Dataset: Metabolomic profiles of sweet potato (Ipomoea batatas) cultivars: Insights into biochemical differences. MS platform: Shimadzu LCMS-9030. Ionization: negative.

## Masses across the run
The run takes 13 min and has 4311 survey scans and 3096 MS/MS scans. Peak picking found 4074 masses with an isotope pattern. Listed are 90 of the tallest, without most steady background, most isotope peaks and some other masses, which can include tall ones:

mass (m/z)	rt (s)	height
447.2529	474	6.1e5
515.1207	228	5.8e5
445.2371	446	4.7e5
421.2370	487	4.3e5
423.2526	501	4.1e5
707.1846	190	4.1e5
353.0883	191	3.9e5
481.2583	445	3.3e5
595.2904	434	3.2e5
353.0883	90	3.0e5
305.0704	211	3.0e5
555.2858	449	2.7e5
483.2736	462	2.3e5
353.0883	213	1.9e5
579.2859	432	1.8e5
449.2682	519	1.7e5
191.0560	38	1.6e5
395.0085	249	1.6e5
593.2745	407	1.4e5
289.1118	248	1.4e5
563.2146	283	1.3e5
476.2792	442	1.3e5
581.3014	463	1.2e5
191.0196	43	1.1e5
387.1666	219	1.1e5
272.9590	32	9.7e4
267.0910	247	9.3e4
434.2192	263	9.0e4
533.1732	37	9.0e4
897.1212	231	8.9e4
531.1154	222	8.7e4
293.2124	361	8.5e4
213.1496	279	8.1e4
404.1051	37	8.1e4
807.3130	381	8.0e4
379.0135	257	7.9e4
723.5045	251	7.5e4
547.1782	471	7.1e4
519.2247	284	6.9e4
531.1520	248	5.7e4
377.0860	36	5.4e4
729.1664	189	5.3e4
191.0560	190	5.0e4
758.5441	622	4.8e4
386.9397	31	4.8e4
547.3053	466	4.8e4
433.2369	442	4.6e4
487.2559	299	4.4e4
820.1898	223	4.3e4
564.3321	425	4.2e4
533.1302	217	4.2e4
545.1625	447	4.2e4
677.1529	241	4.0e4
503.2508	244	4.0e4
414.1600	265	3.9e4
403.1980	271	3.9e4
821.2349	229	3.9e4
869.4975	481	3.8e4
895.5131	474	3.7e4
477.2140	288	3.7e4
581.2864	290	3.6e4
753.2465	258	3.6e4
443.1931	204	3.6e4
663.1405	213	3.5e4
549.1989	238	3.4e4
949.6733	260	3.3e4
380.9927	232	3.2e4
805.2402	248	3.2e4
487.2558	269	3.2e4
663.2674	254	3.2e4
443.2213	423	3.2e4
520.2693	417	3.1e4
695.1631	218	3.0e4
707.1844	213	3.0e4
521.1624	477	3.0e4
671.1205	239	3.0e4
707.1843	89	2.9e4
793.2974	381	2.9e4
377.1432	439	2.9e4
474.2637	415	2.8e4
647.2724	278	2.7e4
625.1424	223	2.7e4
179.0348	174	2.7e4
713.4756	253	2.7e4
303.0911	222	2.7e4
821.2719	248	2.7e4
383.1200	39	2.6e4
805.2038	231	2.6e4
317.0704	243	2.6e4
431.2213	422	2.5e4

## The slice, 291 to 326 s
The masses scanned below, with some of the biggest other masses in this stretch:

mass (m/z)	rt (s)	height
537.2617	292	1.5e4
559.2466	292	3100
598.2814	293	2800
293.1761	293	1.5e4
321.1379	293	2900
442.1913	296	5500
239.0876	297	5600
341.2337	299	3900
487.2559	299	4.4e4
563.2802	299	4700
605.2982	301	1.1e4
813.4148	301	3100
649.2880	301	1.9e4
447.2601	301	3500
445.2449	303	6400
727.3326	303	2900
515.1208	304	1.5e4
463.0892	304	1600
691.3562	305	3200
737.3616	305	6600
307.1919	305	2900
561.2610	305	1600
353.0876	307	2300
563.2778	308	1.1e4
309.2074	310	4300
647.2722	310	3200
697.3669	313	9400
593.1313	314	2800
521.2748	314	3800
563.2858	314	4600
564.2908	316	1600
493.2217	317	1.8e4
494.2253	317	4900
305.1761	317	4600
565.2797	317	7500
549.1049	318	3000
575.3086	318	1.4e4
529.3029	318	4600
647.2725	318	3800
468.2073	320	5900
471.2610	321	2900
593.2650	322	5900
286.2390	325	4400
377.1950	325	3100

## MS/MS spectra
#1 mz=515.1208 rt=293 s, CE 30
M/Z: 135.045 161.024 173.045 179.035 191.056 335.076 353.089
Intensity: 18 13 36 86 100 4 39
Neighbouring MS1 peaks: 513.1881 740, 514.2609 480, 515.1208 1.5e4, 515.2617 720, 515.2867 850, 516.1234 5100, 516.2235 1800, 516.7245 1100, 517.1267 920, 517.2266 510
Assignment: [M-H]- of C25H24O12, probably 3,4-di-O-caffeoylquinic acid, O=C(C=Cc1ccc(O)c(O)c1)OC1CC(O)(C(=O)O)CC(O)C1OC(=O)C=Cc1ccc(O)c(O)c1. Class: Organooxygen compounds.
Peak formulas, by exact mass: 135.045 C8H7O2- (piece *C=Cc1ccc(O)c(O)c1) | 161.024 C9H5O3- (piece *C(=O)C=Cc1ccc(O)c(O)c1) | 173.045 C7H9O5- | 179.035 C9H7O4- caffeate | 191.056 C7H11O6- quinate | 335.076 C16H15O8- loss of C9H8O4 | 353.089 C16H17O9- loss of C9H6O3
Chance of each structure for C25H24O12 [M-H]-: 3,4-di-O-caffeoylquinic acid, O=C(C=Cc1ccc(O)c(O)c1)OC1CC(O)(C(=O)O)CC(O)C1OC(=O)C=Cc1ccc(O)c(O)c1 (0.70) | Isochlorogenic acid A, O=C(C=Cc1ccc(O)c(O)c1)OC1CC(O)(C(=O)O)CC(OC(=O)C=Cc2ccc(O)c(O)c2)C1O (0.05) | other (0.25)

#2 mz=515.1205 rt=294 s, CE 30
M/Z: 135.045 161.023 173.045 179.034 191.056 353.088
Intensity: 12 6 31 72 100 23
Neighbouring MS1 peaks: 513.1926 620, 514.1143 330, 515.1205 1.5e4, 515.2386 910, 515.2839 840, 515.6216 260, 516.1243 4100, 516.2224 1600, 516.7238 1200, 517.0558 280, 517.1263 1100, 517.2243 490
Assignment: [M-H]- of C25H24O12, probably 3,4-di-O-caffeoylquinic acid, O=C(C=Cc1ccc(O)c(O)c1)OC1CC(O)(C(=O)O)CC(O)C1OC(=O)C=Cc1ccc(O)c(O)c1. Class: Organooxygen compounds.
Peak formulas, by exact mass: 135.045 C8H7O2- (piece *C=Cc1ccc(O)c(O)c1) | 173.045 C7H9O5- | 179.034 C9H7O4- caffeate | 191.056 C7H11O6- quinate | 353.088 C16H17O9- loss of C9H6O3
Chance of each structure for C25H24O12 [M-H]-: 3,4-di-O-caffeoylquinic acid, O=C(C=Cc1ccc(O)c(O)c1)OC1CC(O)(C(=O)O)CC(O)C1OC(=O)C=Cc1ccc(O)c(O)c1 (0.70) | Isochlorogenic acid A, O=C(C=Cc1ccc(O)c(O)c1)OC1CC(O)(C(=O)O)CC(OC(=O)C=Cc2ccc(O)c(O)c2)C1O (0.05) | other (0.25)

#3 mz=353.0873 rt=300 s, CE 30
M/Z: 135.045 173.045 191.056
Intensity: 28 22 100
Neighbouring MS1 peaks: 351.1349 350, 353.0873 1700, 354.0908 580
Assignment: Chlorogenic Acid, O=C(C=Cc1ccc(O)c(O)c1)OC1CC(O)(C(=O)O)CC(O)C1O or a close isomer (C16H18O9, [M-H]-). Class: Organooxygen compounds.
Peak formulas, by exact mass: 135.045 C8H7O2- | 173.045 C7H9O5- loss of C9H8O4 | 191.056 C7H11O6- loss of C9H6O3
Chance of each structure for C16H18O9 [M-H]-: Chlorogenic Acid, O=C(C=Cc1ccc(O)c(O)c1)OC1CC(O)(C(=O)O)CC(O)C1O (0.43) | other (0.57)

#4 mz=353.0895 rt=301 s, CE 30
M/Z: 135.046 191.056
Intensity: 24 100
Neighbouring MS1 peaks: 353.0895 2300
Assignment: The ion is C16H17O9-. Class: Organooxygen compounds. Possibly formed in the source.
Peak formulas, by exact mass: 135.046 C8H7O2- | 191.056 C7H11O6- loss of C9H6O3

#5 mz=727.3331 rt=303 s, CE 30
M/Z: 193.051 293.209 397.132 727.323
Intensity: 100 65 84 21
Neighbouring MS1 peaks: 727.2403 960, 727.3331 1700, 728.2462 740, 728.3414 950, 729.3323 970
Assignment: Ion formula probably C39H51O13-. This scan alone may not settle the call.

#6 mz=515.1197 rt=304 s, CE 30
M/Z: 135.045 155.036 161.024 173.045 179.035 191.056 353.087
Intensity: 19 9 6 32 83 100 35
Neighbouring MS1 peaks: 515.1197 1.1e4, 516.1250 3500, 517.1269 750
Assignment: [M-H]- of C25H24O12, probably 3,4-di-O-caffeoylquinic acid, O=C(C=Cc1ccc(O)c(O)c1)OC1CC(O)(C(=O)O)CC(O)C1OC(=O)C=Cc1ccc(O)c(O)c1. Class: Organooxygen compounds.
Peak formulas, by exact mass: 135.045 C8H7O2- (piece *C=Cc1ccc(O)c(O)c1) | 161.024 C9H5O3- (piece *C(=O)C=Cc1ccc(O)c(O)c1) | 173.045 C7H9O5- | 179.035 C9H7O4- caffeate | 191.056 C7H11O6- quinate | 353.087 C16H17O9- loss of C9H6O3
Chance of each structure for C25H24O12 [M-H]-: 3,4-di-O-caffeoylquinic acid, O=C(C=Cc1ccc(O)c(O)c1)OC1CC(O)(C(=O)O)CC(O)C1OC(=O)C=Cc1ccc(O)c(O)c1 (0.70) | Isochlorogenic acid A, O=C(C=Cc1ccc(O)c(O)c1)OC1CC(O)(C(=O)O)CC(OC(=O)C=Cc2ccc(O)c(O)c2)C1O (0.05) | other (0.25)

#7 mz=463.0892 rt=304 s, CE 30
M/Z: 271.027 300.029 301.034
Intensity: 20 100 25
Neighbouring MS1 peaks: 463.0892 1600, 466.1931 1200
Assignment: The ion is C21H19O12-.

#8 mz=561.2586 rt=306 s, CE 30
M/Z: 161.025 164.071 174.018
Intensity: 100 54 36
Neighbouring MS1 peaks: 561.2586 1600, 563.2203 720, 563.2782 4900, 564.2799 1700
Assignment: Ion formula probably C30H36F3N2O5-.
Peak formulas, by exact mass: 164.071 C9H10NO2- | 174.018 C7H3F3NO-

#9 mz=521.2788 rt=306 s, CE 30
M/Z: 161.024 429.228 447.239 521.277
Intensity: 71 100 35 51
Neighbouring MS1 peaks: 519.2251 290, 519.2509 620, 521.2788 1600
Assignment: The ion is C28H41O9-. This scan alone may not settle the call.
Peak formulas, by exact mass: 161.024 C9H5O3- | 429.228 C25H33O6- loss of C3H8O3 | 447.239 C25H35O7- loss of C3H6O2 | 521.277 precursor

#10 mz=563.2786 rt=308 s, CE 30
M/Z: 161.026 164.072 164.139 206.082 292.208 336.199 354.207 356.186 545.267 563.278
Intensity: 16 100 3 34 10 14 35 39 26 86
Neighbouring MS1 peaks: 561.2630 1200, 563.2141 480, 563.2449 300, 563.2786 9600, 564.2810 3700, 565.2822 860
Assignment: Ion formula probably C32H39N2O7-.
Peak formulas, by exact mass: 164.072 C9H10NO2- | 206.082 C11H12NO3- | 354.207 C22H28NO3- | 356.186 C21H26NO4- | 545.267 C32H37N2O6- loss of H2O | 563.278 precursor

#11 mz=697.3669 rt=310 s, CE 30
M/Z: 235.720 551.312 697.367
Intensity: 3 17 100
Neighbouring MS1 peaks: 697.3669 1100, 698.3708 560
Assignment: Ion formula probably C32H57O16-. This scan alone may not settle the call.

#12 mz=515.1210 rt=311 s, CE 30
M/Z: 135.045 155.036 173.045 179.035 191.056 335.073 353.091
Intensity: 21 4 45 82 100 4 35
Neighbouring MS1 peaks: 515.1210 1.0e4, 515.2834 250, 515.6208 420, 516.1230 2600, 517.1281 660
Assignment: [M-H]- of C25H24O12, probably 3,4-di-O-caffeoylquinic acid, O=C(C=Cc1ccc(O)c(O)c1)OC1CC(O)(C(=O)O)CC(O)C1OC(=O)C=Cc1ccc(O)c(O)c1. Class: Organooxygen compounds.
Peak formulas, by exact mass: 135.045 C8H7O2- (piece *C=Cc1ccc(O)c(O)c1) | 173.045 C7H9O5- | 179.035 C9H7O4- caffeate | 191.056 C7H11O6- quinate
Chance of each structure for C25H24O12 [M-H]-: 3,4-di-O-caffeoylquinic acid, O=C(C=Cc1ccc(O)c(O)c1)OC1CC(O)(C(=O)O)CC(O)C1OC(=O)C=Cc1ccc(O)c(O)c1 (0.70) | Isochlorogenic acid A, O=C(C=Cc1ccc(O)c(O)c1)OC1CC(O)(C(=O)O)CC(OC(=O)C=Cc2ccc(O)c(O)c2)C1O (0.05) | other (0.25)

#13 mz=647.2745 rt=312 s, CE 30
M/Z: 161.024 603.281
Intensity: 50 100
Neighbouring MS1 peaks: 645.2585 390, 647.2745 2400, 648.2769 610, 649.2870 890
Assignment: The ion is C33H43O13-.
Peak formulas, by exact mass: 161.024 C9H5O3- | 603.281 C32H43O11- loss of CO2

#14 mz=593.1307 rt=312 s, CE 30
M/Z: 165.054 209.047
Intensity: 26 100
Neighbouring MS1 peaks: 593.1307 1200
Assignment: The ion is C30H25O13-. This scan alone may not settle the call.

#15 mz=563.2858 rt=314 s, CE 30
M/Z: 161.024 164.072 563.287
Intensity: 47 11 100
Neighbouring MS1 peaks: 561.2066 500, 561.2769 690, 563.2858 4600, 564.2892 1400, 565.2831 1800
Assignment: Ion formula probably C30H43O10-. This scan alone may not settle the call.
Peak formulas, by exact mass: 161.024 C9H5O3- | 563.287 precursor

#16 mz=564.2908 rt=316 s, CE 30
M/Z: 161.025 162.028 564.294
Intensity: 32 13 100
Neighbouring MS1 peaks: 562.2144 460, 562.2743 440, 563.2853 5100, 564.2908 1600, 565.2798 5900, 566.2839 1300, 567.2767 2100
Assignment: Ion formula probably C30H43O10-. The selected precursor is its M+1 isotope peak.

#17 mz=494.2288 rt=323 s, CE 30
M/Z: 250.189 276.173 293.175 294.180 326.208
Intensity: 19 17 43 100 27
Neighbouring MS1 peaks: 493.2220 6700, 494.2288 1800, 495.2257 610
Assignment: Ion formula probably C25H31F3N3O4-. This scan alone may not settle the call.
Peak formulas, by exact mass: 293.175 C17H25O4- | 294.180 C13H23F3N3O- | 326.208 C16H28N3O4- loss of C9H3F3

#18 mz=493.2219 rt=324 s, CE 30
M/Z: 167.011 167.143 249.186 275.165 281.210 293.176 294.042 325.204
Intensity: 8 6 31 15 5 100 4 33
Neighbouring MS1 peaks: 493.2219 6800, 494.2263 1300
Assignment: Formula: undetermined. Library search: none.

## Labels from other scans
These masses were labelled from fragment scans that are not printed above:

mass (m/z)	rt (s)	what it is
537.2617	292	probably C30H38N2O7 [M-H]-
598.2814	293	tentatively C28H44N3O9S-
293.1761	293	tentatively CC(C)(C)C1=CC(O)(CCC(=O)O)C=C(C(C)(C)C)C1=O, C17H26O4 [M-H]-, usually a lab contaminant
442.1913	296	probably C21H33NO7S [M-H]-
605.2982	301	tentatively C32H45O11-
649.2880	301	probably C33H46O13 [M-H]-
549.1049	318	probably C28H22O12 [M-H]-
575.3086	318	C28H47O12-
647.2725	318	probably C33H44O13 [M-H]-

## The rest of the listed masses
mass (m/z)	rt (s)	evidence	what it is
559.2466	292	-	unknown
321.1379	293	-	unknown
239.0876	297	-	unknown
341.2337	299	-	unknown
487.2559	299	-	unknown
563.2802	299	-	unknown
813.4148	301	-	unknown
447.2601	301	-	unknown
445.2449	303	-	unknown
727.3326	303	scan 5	tentatively C39H51O13-
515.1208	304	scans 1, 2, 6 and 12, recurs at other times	likely 3,4-di-O-caffeoylquinic acid, C25H24O12 [M-H]- (perhaps background, or a peak's tail)
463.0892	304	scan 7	probably C21H19O12-
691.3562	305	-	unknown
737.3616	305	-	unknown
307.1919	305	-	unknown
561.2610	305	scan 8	tentatively C30H36F3N2O5-
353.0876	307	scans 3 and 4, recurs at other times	Chlorogenic Acid or an isomer, C16H18O9 [M-H]- (perhaps background, or a peak's tail)
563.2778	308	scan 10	tentatively C32H39N2O7-
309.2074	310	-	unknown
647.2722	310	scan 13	C33H43O13-
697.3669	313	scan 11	tentatively C32H57O16-
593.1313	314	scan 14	probably C30H25O13-
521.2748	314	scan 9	probably C28H41O9-
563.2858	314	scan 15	tentatively C30H43O10-
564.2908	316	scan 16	perhaps an isotope peak of C30H43O10-
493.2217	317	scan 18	unknown
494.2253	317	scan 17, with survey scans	probably an isotope peak of 493.2217, and not the ion that its scan alone suggests
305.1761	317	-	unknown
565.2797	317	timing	probably [M+Cl]- of the molecule that gives 575.3086 (C27H46O10)
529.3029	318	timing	probably [M-H]- of the molecule that gives 575.3086 (C27H46O10)
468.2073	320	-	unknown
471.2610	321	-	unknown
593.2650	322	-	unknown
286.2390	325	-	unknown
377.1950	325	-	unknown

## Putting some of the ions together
- At 318 s, 3 masses probably come from one molecule, C27H46O10: 575.3086 [M+HCOO]-, 529.3029 [M-H]- and 565.2797 [M+Cl]-.